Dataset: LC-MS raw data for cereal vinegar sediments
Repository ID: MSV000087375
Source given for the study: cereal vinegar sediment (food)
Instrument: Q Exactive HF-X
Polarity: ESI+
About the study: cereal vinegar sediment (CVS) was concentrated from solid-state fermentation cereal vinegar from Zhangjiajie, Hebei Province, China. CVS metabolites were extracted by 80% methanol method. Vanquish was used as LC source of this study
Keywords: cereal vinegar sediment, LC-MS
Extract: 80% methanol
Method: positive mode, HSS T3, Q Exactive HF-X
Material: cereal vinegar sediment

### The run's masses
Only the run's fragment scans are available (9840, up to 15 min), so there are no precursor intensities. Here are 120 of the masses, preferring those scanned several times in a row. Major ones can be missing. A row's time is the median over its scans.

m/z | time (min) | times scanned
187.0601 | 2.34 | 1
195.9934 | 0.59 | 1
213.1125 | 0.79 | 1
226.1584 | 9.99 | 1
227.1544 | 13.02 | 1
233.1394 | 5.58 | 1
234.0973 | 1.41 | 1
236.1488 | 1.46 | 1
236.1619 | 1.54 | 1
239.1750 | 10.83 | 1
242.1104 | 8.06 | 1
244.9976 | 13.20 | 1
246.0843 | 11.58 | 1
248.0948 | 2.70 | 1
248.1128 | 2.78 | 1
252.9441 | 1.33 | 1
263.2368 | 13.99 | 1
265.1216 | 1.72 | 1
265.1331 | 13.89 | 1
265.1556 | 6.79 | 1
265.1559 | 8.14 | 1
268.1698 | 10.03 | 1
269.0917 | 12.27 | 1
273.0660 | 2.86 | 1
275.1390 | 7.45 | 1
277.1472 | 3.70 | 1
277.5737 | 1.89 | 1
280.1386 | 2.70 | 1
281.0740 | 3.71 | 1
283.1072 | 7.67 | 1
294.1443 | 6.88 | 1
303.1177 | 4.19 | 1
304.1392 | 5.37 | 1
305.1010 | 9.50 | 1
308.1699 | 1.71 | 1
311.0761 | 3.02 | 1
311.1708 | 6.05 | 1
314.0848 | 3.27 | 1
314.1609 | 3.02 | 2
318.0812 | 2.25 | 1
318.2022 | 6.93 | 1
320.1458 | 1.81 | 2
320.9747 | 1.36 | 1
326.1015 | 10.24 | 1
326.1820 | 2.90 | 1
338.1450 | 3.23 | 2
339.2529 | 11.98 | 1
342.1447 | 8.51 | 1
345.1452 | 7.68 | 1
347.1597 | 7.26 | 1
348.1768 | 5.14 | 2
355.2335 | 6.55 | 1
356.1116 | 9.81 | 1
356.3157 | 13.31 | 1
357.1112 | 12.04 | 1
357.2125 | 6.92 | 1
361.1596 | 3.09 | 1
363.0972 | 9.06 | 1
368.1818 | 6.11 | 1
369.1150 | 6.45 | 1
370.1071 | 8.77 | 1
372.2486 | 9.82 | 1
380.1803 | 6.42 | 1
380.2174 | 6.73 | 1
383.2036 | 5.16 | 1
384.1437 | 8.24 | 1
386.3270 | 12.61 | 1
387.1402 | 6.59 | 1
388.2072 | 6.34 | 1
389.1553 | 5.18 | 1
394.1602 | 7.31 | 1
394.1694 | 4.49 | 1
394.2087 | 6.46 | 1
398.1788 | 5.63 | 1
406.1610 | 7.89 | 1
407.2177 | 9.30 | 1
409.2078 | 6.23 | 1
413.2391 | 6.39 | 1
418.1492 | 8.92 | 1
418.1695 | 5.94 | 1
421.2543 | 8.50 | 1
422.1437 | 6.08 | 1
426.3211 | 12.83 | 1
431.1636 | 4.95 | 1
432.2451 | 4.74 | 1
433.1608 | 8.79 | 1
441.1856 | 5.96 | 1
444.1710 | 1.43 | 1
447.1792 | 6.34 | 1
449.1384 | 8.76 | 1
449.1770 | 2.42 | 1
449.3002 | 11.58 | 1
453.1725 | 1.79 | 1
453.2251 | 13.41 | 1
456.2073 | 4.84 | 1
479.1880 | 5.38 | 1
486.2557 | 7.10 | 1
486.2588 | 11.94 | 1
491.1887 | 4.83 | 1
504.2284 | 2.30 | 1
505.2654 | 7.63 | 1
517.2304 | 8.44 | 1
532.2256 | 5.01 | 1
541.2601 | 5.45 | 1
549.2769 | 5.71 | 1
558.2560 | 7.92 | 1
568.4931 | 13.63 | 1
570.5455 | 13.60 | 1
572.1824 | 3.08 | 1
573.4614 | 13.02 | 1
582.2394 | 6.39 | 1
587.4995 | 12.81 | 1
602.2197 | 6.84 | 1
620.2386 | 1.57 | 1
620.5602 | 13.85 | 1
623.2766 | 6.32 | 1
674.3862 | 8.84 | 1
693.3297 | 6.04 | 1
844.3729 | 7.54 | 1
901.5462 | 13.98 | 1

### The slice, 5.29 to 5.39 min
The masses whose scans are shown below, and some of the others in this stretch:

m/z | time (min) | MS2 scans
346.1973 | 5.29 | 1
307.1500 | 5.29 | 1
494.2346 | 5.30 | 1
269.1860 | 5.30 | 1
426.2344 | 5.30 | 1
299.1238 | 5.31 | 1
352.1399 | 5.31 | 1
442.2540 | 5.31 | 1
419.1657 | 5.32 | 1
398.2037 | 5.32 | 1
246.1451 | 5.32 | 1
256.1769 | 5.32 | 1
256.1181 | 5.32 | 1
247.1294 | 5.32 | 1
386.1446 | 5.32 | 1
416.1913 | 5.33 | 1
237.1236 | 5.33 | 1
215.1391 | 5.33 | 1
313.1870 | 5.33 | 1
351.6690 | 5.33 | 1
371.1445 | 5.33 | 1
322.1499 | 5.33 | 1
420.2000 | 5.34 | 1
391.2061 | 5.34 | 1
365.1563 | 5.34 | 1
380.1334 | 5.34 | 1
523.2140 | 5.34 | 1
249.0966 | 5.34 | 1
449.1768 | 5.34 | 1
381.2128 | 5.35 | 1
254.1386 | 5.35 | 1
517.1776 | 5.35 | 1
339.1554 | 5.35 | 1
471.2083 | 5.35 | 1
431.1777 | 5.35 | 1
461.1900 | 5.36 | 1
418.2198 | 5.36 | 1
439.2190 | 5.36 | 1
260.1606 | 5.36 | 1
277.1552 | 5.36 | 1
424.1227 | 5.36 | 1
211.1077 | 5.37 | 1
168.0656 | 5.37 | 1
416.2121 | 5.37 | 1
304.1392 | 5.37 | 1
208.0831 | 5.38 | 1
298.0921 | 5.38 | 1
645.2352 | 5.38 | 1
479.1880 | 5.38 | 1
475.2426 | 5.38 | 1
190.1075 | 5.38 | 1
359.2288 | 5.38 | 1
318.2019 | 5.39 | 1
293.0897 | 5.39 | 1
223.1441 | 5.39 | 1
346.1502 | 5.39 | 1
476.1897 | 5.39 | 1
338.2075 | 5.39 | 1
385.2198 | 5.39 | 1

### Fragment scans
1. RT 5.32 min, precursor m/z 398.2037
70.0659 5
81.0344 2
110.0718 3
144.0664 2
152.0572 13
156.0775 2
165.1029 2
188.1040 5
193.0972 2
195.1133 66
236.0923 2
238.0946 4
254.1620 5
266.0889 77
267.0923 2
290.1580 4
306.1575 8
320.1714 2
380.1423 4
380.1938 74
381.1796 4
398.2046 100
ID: Precursor ion composition C17H28N5O6+; no structure assigned.
Assigned peaks: 70.0659 C4H8N+; 110.0718 C5H8N3+; 152.0572 C5H6N5O+; 188.1040 C7H14N3O3+; 195.1133 C10H15N2O2+; 238.0946 C9H12N5O3+; 266.0889 C10H12N5O4+; 306.1575 C14H20N5O3+; 380.1938 C17H26N5O5+; 381.1796 C17H25N4O6+; 398.2046 C17H28N5O6+ (precursor)

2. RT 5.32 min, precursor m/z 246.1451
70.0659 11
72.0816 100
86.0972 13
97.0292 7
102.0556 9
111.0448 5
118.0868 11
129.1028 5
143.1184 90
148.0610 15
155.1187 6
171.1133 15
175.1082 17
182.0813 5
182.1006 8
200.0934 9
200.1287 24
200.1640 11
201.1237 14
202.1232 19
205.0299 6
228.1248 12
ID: Ion C10H20N3O4+, likely [M+H]+ of C10H19N3O4; structure open.
Assigned peaks: 70.0659 C4H8N+; 72.0816 C4H10N+; 86.0972 C5H12N+; 97.0292 C5H5O2+; 102.0556 C4H8NO2+; 111.0448 C6H7O2+; 118.0868 C5H12NO2+; 129.1028 C6H13N2O+; 143.1184 C7H15N2O+; 148.0610 C5H10NO4+; 155.1187 C8H15N2O+; 171.1133 C8H15N2O2+; 175.1082 C7H15N2O3+; 182.0813 C9H12NO3+; 200.0934 C9H14NO4+; 201.1237 C9H17N2O3+

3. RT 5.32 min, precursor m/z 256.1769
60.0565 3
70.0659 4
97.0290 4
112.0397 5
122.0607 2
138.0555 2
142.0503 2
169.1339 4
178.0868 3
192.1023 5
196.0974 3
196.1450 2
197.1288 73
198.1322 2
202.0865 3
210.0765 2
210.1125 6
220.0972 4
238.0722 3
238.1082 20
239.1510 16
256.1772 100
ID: Ion C11H22N5O2+, likely [M+H]+ of C11H21N5O2; structure open.
Assigned peaks: 70.0659 C4H8N+; 97.0290 C5H5O2+; 112.0397 C5H6NO2+; 169.1339 C9H17N2O+; 197.1288 C10H17N2O2+; 239.1510 C11H19N4O2+; 256.1772 C11H22N5O2+ (precursor)

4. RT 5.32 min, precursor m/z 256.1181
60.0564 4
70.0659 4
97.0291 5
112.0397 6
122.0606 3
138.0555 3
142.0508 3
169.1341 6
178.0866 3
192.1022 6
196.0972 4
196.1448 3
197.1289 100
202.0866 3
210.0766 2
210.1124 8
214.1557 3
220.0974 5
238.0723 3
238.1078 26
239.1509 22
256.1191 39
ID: Ion formula probably C12H18NO5+.

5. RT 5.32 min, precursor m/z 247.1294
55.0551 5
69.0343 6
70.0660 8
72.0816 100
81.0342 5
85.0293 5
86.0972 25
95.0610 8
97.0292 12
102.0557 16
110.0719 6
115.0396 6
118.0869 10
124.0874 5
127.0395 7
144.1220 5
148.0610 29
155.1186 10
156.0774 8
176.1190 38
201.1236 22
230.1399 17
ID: Ion C10H19N2O5+, likely [M+H]+ of C10H18N2O5; structure open.
Candidates for C10H18N2O5 [M+H]+, with the chance of each: 11% Val-Glu, CC(C)C(N)C(=O)NC(CCC(=O)O)C(=O)O; 4% gamma-glutamylvaline, CC(C)C(NC(=O)CCC(N)C(=O)O)C(=O)O; 85% other
Assigned peaks: 55.0551 C4H7+; 69.0343 C4H5O+; 70.0660 C4H8N+; 72.0816 C4H10N+; 81.0342 C5H5O+; 85.0293 C4H5O2+; 86.0972 C5H12N+; 95.0610 C5H7N2+; 97.0292 C5H5O2+; 102.0557 C4H8NO2+; 115.0396 C5H7O3+; 118.0869 C5H12NO2+; 127.0395 C6H7O3+; 148.0610 C5H10NO4+; 155.1186 C8H15N2O+; 201.1236 C9H17N2O3+

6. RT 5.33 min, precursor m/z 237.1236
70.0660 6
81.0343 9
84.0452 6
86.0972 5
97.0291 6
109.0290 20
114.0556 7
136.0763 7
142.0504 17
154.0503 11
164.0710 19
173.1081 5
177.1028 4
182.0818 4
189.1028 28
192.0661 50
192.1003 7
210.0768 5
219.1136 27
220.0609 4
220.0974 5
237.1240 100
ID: The ion is C12H17N2O3+.
Assigned peaks: 70.0660 C4H8N+; 81.0343 C5H5O+; 84.0452 C4H6NO+; 86.0972 C5H12N+; 97.0291 C5H5O2+; 109.0290 C6H5O2+; 114.0556 C5H8NO2+; 136.0763 C8H10NO+; 142.0504 C6H8NO3+; 154.0503 C7H8NO3+; 164.0710 C9H10NO2+; 173.1081 C11H13N2+; 177.1028 C10H13N2O+; 182.0818 C9H12NO3+; 189.1028 C11H13N2O+; 192.0661 C10H10NO3+; 219.1136 C12H15N2O2+; 220.0974 C12H14NO3+; 237.1240 C12H17N2O3+ (precursor)

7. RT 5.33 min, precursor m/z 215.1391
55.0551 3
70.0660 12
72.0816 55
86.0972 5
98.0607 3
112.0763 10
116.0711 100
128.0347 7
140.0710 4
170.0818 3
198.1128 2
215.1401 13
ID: Neutral formula C10H18N2O3 ([M+H]+); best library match Valylproline, SMILES CC(C)C(N)C(=O)N1CCCC1C(=O)O.
Assigned peaks: 55.0551 C4H7+; 70.0660 C4H8N+ pyrrolinium (proline/pyrrolidine immonium); 72.0816 C4H10N+ valine immonium; 86.0972 C5H12N+; 116.0711 C5H10NO2+ from *N1CCCC1C(=O)O; 170.0818 C8H12NO3+; 215.1401 C10H19N2O3+ (precursor)

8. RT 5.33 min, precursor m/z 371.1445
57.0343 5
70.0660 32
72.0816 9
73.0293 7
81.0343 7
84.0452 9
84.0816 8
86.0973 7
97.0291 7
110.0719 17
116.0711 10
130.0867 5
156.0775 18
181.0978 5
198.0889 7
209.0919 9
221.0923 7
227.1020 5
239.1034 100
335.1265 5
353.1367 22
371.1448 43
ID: Ion formula probably C16H23N2O8+. Another ion of the same compound would help confirm this.
Assigned peaks: 57.0343 C3H5O+; 70.0660 C4H8N+; 72.0816 C4H10N+; 73.0293 C3H5O2+; 81.0343 C5H5O+; 84.0452 C4H6NO+; 84.0816 C5H10N+; 86.0973 C5H12N+; 97.0291 C5H5O2+; 116.0711 C5H10NO2+; 130.0867 C6H12NO2+; 181.0978 C9H13N2O2+; 221.0923 C11H13N2O3+; 239.1034 C11H15N2O4+; 335.1265 C16H19N2O6+; 353.1367 C16H21N2O7+; 371.1448 C16H23N2O8+ (precursor)

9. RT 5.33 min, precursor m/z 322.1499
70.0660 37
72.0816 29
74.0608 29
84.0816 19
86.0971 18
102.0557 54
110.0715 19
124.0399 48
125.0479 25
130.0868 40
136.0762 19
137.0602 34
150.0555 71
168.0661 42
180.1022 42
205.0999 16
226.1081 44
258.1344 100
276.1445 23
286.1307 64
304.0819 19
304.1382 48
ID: Ion C13H24NO8+, likely [M+H]+ of C13H23NO8; structure open.
Assigned peaks: 70.0660 C4H8N+; 72.0816 C4H10N+; 74.0608 C3H8NO+; 84.0816 C5H10N+; 86.0971 C5H12N+; 102.0557 C4H8NO2+; 124.0399 C6H6NO2+; 125.0479 C6H7NO2+•; 130.0868 C6H12NO2+; 136.0762 C8H10NO+; 137.0602 C8H9O2+; 150.0555 C8H8NO2+; 168.0661 C8H10NO3+; 180.1022 C10H14NO2+; 226.1081 C11H16NO4+; 258.1344 C12H20NO5+; 276.1445 C12H22NO6+; 286.1307 C13H20NO6+

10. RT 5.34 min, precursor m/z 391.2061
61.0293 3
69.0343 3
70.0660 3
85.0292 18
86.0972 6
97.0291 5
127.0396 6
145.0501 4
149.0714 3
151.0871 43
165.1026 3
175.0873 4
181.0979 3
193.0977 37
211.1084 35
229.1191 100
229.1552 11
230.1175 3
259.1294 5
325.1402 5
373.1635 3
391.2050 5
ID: Neutral losses: C6H10O5 to 229.1552. Small ions: 151.0871 C8H11N2O+, 127.0396 C6H7O3+, 97.0291 C5H5O2+, 86.0972 C5H12N+, 85.0292 C4H5O2+. Ranked ion formulas (unconfirmed): C17H31N2O8+, score 0.08. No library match.

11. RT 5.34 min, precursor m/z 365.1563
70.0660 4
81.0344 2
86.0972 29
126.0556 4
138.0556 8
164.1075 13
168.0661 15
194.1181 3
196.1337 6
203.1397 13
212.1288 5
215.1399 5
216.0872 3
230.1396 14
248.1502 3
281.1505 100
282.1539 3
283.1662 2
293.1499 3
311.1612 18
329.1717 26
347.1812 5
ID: Small ions: 168.0661 C8H10NO3+, 164.1075 C10H14NO+, 138.0556 C7H8NO2+, 86.0972 C5H12N+. Commonly read as 86.0972 (leucine or isoleucine immonium), though other structures fit. No confident formula. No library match.

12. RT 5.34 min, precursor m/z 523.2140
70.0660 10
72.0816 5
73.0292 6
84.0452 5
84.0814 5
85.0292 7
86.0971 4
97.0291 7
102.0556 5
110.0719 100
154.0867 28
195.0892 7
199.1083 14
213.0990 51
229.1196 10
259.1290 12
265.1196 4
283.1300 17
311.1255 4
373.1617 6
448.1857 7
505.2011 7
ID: Neutral losses: C12H20O10 to 199.1083. Small ions: 154.0867 C8H12NO2+, 110.0719 C5H8N3+, 102.0556 C4H8NO2+, 97.0291 C5H5O2+, 85.0292 C4H5O2+, 84.0452 C4H6NO+, 73.0292 C3H5O2+. Commonly read as 110.0719 (histidine immonium), though other structures fit. Ranked ion formulas (unconfirmed): C22H31N6O9+, score 0.11. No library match.

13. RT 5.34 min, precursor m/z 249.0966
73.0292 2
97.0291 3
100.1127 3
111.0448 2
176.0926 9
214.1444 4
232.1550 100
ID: The ion is C10H17O7+. Another ion of the same compound would help confirm this. Some main peaks are unassigned, so the spectrum may be mixed.

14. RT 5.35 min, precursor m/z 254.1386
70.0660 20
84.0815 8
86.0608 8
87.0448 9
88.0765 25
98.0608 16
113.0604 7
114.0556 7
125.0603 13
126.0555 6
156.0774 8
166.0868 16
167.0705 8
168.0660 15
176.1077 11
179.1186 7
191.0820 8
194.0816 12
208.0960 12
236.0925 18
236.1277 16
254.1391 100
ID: The ion is C13H20NO4+.
Assigned peaks: 70.0660 C4H8N+; 84.0815 C5H10N+; 86.0608 C4H8NO+; 87.0448 C4H7O2+; 88.0765 C4H10NO+; 98.0608 C5H8NO+; 113.0604 C6H9O2+; 114.0556 C5H8NO2+; 125.0603 C7H9O2+; 126.0555 C6H8NO2+; 166.0868 C9H12NO2+; 167.0705 C9H11O3+; 168.0660 C8H10NO3+; 176.1077 C11H14NO+; 194.0816 C10H12NO3+; 254.1391 C13H20NO4+ (precursor)

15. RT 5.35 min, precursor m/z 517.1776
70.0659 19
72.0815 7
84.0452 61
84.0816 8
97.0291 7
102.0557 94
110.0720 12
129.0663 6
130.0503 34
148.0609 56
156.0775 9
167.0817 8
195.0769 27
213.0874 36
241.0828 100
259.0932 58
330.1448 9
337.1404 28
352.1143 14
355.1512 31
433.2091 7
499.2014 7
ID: The ion is C20H29N4O12+.
Assigned peaks: 70.0659 C4H8N+; 72.0815 C4H10N+; 84.0452 C4H6NO+; 84.0816 C5H10N+; 97.0291 C5H5O2+; 102.0557 C4H8NO2+; 110.0720 C5H8N3+; 129.0663 C5H9N2O2+; 130.0503 C5H8NO3+; 148.0609 C5H10NO4+; 156.0775 C6H10N3O2+; 167.0817 C8H11N2O2+; 195.0769 C9H11N2O3+; 213.0874 C9H13N2O4+; 241.0828 C10H13N2O5+; 259.0932 C10H15N2O6+; 337.1404 C16H21N2O6+; 355.1512 C16H23N2O7+

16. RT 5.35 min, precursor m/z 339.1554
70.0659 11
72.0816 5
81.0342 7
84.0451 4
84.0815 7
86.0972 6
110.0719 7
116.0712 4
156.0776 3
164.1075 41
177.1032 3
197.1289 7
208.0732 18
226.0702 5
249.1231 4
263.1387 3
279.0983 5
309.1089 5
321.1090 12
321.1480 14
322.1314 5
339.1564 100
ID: Ion formula probably C16H23N2O6+. A better scan would help confirm this.
Assigned peaks: 70.0659 C4H8N+; 72.0816 C4H10N+; 81.0342 C5H5O+; 84.0451 C4H6NO+; 84.0815 C5H10N+; 86.0972 C5H12N+; 116.0712 C5H10NO2+; 164.1075 C10H14NO+; 177.1032 C10H13N2O+; 197.1289 C10H17N2O2+; 208.0732 C11H12O4+•; 279.0983 C13H15N2O5+; 309.1089 C14H17N2O6+; 339.1564 C16H23N2O6+ (precursor)

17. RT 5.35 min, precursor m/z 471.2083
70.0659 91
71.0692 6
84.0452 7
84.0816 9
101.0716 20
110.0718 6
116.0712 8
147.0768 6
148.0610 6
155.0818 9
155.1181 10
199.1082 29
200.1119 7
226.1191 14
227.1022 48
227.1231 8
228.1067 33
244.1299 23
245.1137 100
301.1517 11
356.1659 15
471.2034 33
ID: Ion C20H31N4O9+, likely [M+H]+ of C20H30N4O9; structure open.
Assigned peaks: 70.0659 C4H8N+; 84.0452 C4H6NO+; 84.0816 C5H10N+; 101.0716 C4H9N2O+; 110.0718 C5H8N3+; 116.0712 C5H10NO2+; 147.0768 C5H11N2O3+; 148.0610 C5H10NO4+; 155.0818 C7H11N2O2+; 155.1181 C8H15N2O+; 199.1082 C9H15N2O3+; 226.1191 C10H16N3O3+; 244.1299 C10H18N3O4+; 245.1137 C10H17N2O5+

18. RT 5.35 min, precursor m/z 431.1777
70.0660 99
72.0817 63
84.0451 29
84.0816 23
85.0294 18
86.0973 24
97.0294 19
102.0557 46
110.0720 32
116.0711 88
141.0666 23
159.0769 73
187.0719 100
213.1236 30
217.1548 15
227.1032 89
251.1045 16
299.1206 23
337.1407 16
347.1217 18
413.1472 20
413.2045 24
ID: Small ions: 159.0769 C6H11N2O3+, 141.0666 C6H9N2O2+, 116.0711 C5H10NO2+, 110.0720 C5H8N3+, 102.0557 C4H8NO2+, 97.0294 C5H5O2+, 86.0973 C5H12N+, 84.0816 C5H10N+, 84.0451 C4H6NO+, 70.0660 C4H8N+. Commonly read as 110.0720 (histidine immonium), 86.0973 (leucine or isoleucine immonium), 84.0816 (lysine or pipecolate immonium), though other structures fit. No confident formula. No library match.

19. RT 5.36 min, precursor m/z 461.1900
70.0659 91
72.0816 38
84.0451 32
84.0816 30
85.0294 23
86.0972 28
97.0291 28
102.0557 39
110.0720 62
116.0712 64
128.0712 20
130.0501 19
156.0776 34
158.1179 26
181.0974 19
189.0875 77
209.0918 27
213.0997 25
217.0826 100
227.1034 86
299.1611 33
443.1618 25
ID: Small ions: 158.1179 C8H16NO2+, 156.0776 C6H10N3O2+, 130.0501 C5H8NO3+, 128.0712 C6H10NO2+, 116.0712 C5H10NO2+, 110.0720 C5H8N3+, 102.0557 C4H8NO2+, 97.0291 C5H5O2+, 86.0972 C5H12N+, 85.0294 C4H5O2+, 84.0816 C5H10N+, 84.0451 C4H6NO+, 72.0816 C4H10N+, 70.0659 C4H8N+. Commonly read as 110.0720 (histidine immonium), 86.0972 (leucine or isoleucine immonium), 84.0816 (lysine or pipecolate immonium), though other structures fit. No confident formula. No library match.

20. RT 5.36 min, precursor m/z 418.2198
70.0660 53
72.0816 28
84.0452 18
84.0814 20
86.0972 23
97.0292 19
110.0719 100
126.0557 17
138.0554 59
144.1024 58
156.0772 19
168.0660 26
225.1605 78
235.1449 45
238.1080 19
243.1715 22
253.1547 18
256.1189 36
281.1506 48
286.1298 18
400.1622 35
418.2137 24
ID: Ion formula probably C18H32N3O8+.
Assigned peaks: 70.0660 C4H8N+; 72.0816 C4H10N+; 84.0452 C4H6NO+; 84.0814 C5H10N+; 86.0972 C5H12N+; 97.0292 C5H5O2+; 110.0719 C5H8N3+; 126.0557 C6H8NO2+; 138.0554 C7H8NO2+; 144.1024 C7H14NO2+; 156.0772 C6H10N3O2+; 168.0660 C8H10NO3+; 225.1605 C12H21N2O2+; 235.1449 C13H19N2O2+; 238.1080 C12H16NO4+; 243.1715 C12H23N2O3+; 256.1189 C12H18NO5+; 281.1506 C14H21N2O4+; 286.1298 C13H20NO6+

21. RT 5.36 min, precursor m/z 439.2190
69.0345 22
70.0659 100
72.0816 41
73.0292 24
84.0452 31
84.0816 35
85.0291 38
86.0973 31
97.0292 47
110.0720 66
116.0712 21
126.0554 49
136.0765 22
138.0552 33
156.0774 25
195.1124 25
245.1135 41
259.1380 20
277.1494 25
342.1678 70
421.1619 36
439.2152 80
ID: Small ions: 156.0774 C6H10N3O2+, 138.0552 C7H8NO2+, 136.0765 C8H10NO+, 126.0554 C6H8NO2+, 116.0712 C5H10NO2+, 110.0720 C5H8N3+, 97.0292 C5H5O2+, 86.0973 C5H12N+, 85.0291 C4H5O2+, 84.0816 C5H10N+, 84.0452 C4H6NO+, 73.0292 C3H5O2+, 72.0816 C4H10N+, 70.0659 C4H8N+. Commonly read as 136.0765 (tyrosine immonium), 110.0720 (histidine immonium), 86.0973 (leucine or isoleucine immonium), though other structures fit. Ranked ion formulas (unconfirmed): C20H31N4O7+, score 0.11. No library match.

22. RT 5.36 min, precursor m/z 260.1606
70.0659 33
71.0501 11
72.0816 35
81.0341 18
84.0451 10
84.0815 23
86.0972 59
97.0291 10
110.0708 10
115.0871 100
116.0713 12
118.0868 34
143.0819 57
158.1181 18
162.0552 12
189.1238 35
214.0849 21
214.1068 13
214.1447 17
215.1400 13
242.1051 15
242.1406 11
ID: Ion C11H22N3O4+, likely [M+H]+ of C11H21N3O4; structure open.
Assigned peaks: 70.0659 C4H8N+; 71.0501 C4H7O+; 72.0816 C4H10N+; 81.0341 C5H5O+; 84.0451 C4H6NO+; 84.0815 C5H10N+; 86.0972 C5H12N+; 97.0291 C5H5O2+; 110.0708 C5H8N3+; 115.0871 C5H11N2O+; 116.0713 C5H10NO2+; 118.0868 C5H12NO2+; 143.0819 C6H11N2O2+; 158.1181 C8H16NO2+; 189.1238 C8H17N2O3+; 215.1400 C10H19N2O3+

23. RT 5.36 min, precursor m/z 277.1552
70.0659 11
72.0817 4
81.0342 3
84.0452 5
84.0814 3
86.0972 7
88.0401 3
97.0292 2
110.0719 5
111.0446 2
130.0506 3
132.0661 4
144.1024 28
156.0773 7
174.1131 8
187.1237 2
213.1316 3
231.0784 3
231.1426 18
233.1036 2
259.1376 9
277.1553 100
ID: Small ions: 144.1024 C7H14NO2+, 132.0661 C5H10NO3+, 130.0506 C5H8NO3+, 111.0446 C6H7O2+, 110.0719 C5H8N3+, 97.0292 C5H5O2+, 88.0401 C3H6NO2+, 86.0972 C5H12N+, 84.0814 C5H10N+, 84.0452 C4H6NO+, 81.0342 C5H5O+, 70.0659 C4H8N+. Commonly read as 110.0719 (histidine immonium), 86.0972 (leucine or isoleucine immonium), 84.0452 (glutamate or glutamine fragment), though other structures fit. No confident formula. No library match.

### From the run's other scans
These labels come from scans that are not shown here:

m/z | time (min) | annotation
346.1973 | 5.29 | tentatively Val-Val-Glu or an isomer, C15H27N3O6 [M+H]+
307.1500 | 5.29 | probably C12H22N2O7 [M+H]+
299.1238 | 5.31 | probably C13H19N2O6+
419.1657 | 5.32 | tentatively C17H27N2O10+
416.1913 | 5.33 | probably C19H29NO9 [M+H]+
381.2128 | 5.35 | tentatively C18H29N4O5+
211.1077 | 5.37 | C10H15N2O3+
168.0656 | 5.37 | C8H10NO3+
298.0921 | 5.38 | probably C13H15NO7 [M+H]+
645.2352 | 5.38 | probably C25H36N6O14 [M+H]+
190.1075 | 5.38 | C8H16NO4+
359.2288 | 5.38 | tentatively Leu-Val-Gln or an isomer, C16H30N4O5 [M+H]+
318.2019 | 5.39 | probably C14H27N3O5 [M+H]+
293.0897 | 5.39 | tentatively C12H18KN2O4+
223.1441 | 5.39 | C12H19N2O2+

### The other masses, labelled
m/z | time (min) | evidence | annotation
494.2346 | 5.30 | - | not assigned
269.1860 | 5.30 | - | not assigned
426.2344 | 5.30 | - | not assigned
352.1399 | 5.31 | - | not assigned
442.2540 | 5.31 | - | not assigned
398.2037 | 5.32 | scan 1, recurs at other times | C17H28N5O6+ (perhaps background, or a peak's tail)
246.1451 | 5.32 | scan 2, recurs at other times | probably C10H19N3O4 [M+H]+ (perhaps background, or a peak's tail)
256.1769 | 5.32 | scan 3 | probably C11H21N5O2 [M+H]+
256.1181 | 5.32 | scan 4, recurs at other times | tentatively C12H18NO5+ (perhaps background, or a peak's tail)
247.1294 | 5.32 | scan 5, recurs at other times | probably C10H18N2O5 [M+H]+ (perhaps background, or a peak's tail)
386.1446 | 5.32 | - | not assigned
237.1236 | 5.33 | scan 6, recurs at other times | C12H17N2O3+ (perhaps background, or a peak's tail)
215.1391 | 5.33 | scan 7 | putatively Valylproline, C10H18N2O3 [M+H]+
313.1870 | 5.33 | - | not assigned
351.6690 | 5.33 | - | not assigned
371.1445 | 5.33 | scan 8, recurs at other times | tentatively C16H23N2O8+ (perhaps background, or a peak's tail)
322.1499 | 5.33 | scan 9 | probably C13H23NO8 [M+H]+
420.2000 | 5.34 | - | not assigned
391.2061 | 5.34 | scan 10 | not assigned
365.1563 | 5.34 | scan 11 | not assigned
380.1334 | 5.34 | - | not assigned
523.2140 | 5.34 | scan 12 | not assigned
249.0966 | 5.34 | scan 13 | probably C10H17O7+ (the spectrum may be mixed)
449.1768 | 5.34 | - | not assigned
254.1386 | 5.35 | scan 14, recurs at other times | C13H20NO4+ (perhaps background, or a peak's tail)
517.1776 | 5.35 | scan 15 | C20H29N4O12+
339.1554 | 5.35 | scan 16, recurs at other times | tentatively C16H23N2O6+ (perhaps background, or a peak's tail)
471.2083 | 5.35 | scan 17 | probably C20H30N4O9 [M+H]+
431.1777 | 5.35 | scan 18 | not assigned
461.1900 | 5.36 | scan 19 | not assigned
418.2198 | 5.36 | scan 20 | tentatively C18H32N3O8+
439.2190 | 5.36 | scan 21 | not assigned
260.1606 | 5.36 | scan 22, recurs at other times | probably C11H21N3O4 [M+H]+ (perhaps background, or a peak's tail)
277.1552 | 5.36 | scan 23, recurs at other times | not assigned (perhaps background, or a peak's tail)
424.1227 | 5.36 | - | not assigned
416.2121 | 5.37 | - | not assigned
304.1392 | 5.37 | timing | probably [M+H-H2O]+ of the molecule that gives 322.1499 (C13H23NO8)
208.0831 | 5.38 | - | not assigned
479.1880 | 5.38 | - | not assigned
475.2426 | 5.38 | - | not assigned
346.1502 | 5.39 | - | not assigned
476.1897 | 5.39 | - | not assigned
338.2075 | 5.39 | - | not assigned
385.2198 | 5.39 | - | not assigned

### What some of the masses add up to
- At 5.33 min, 2 masses probably come from one molecule, C13H23NO8: 322.1499 [M+H]+ and 304.1392 [M+H-H2O]+.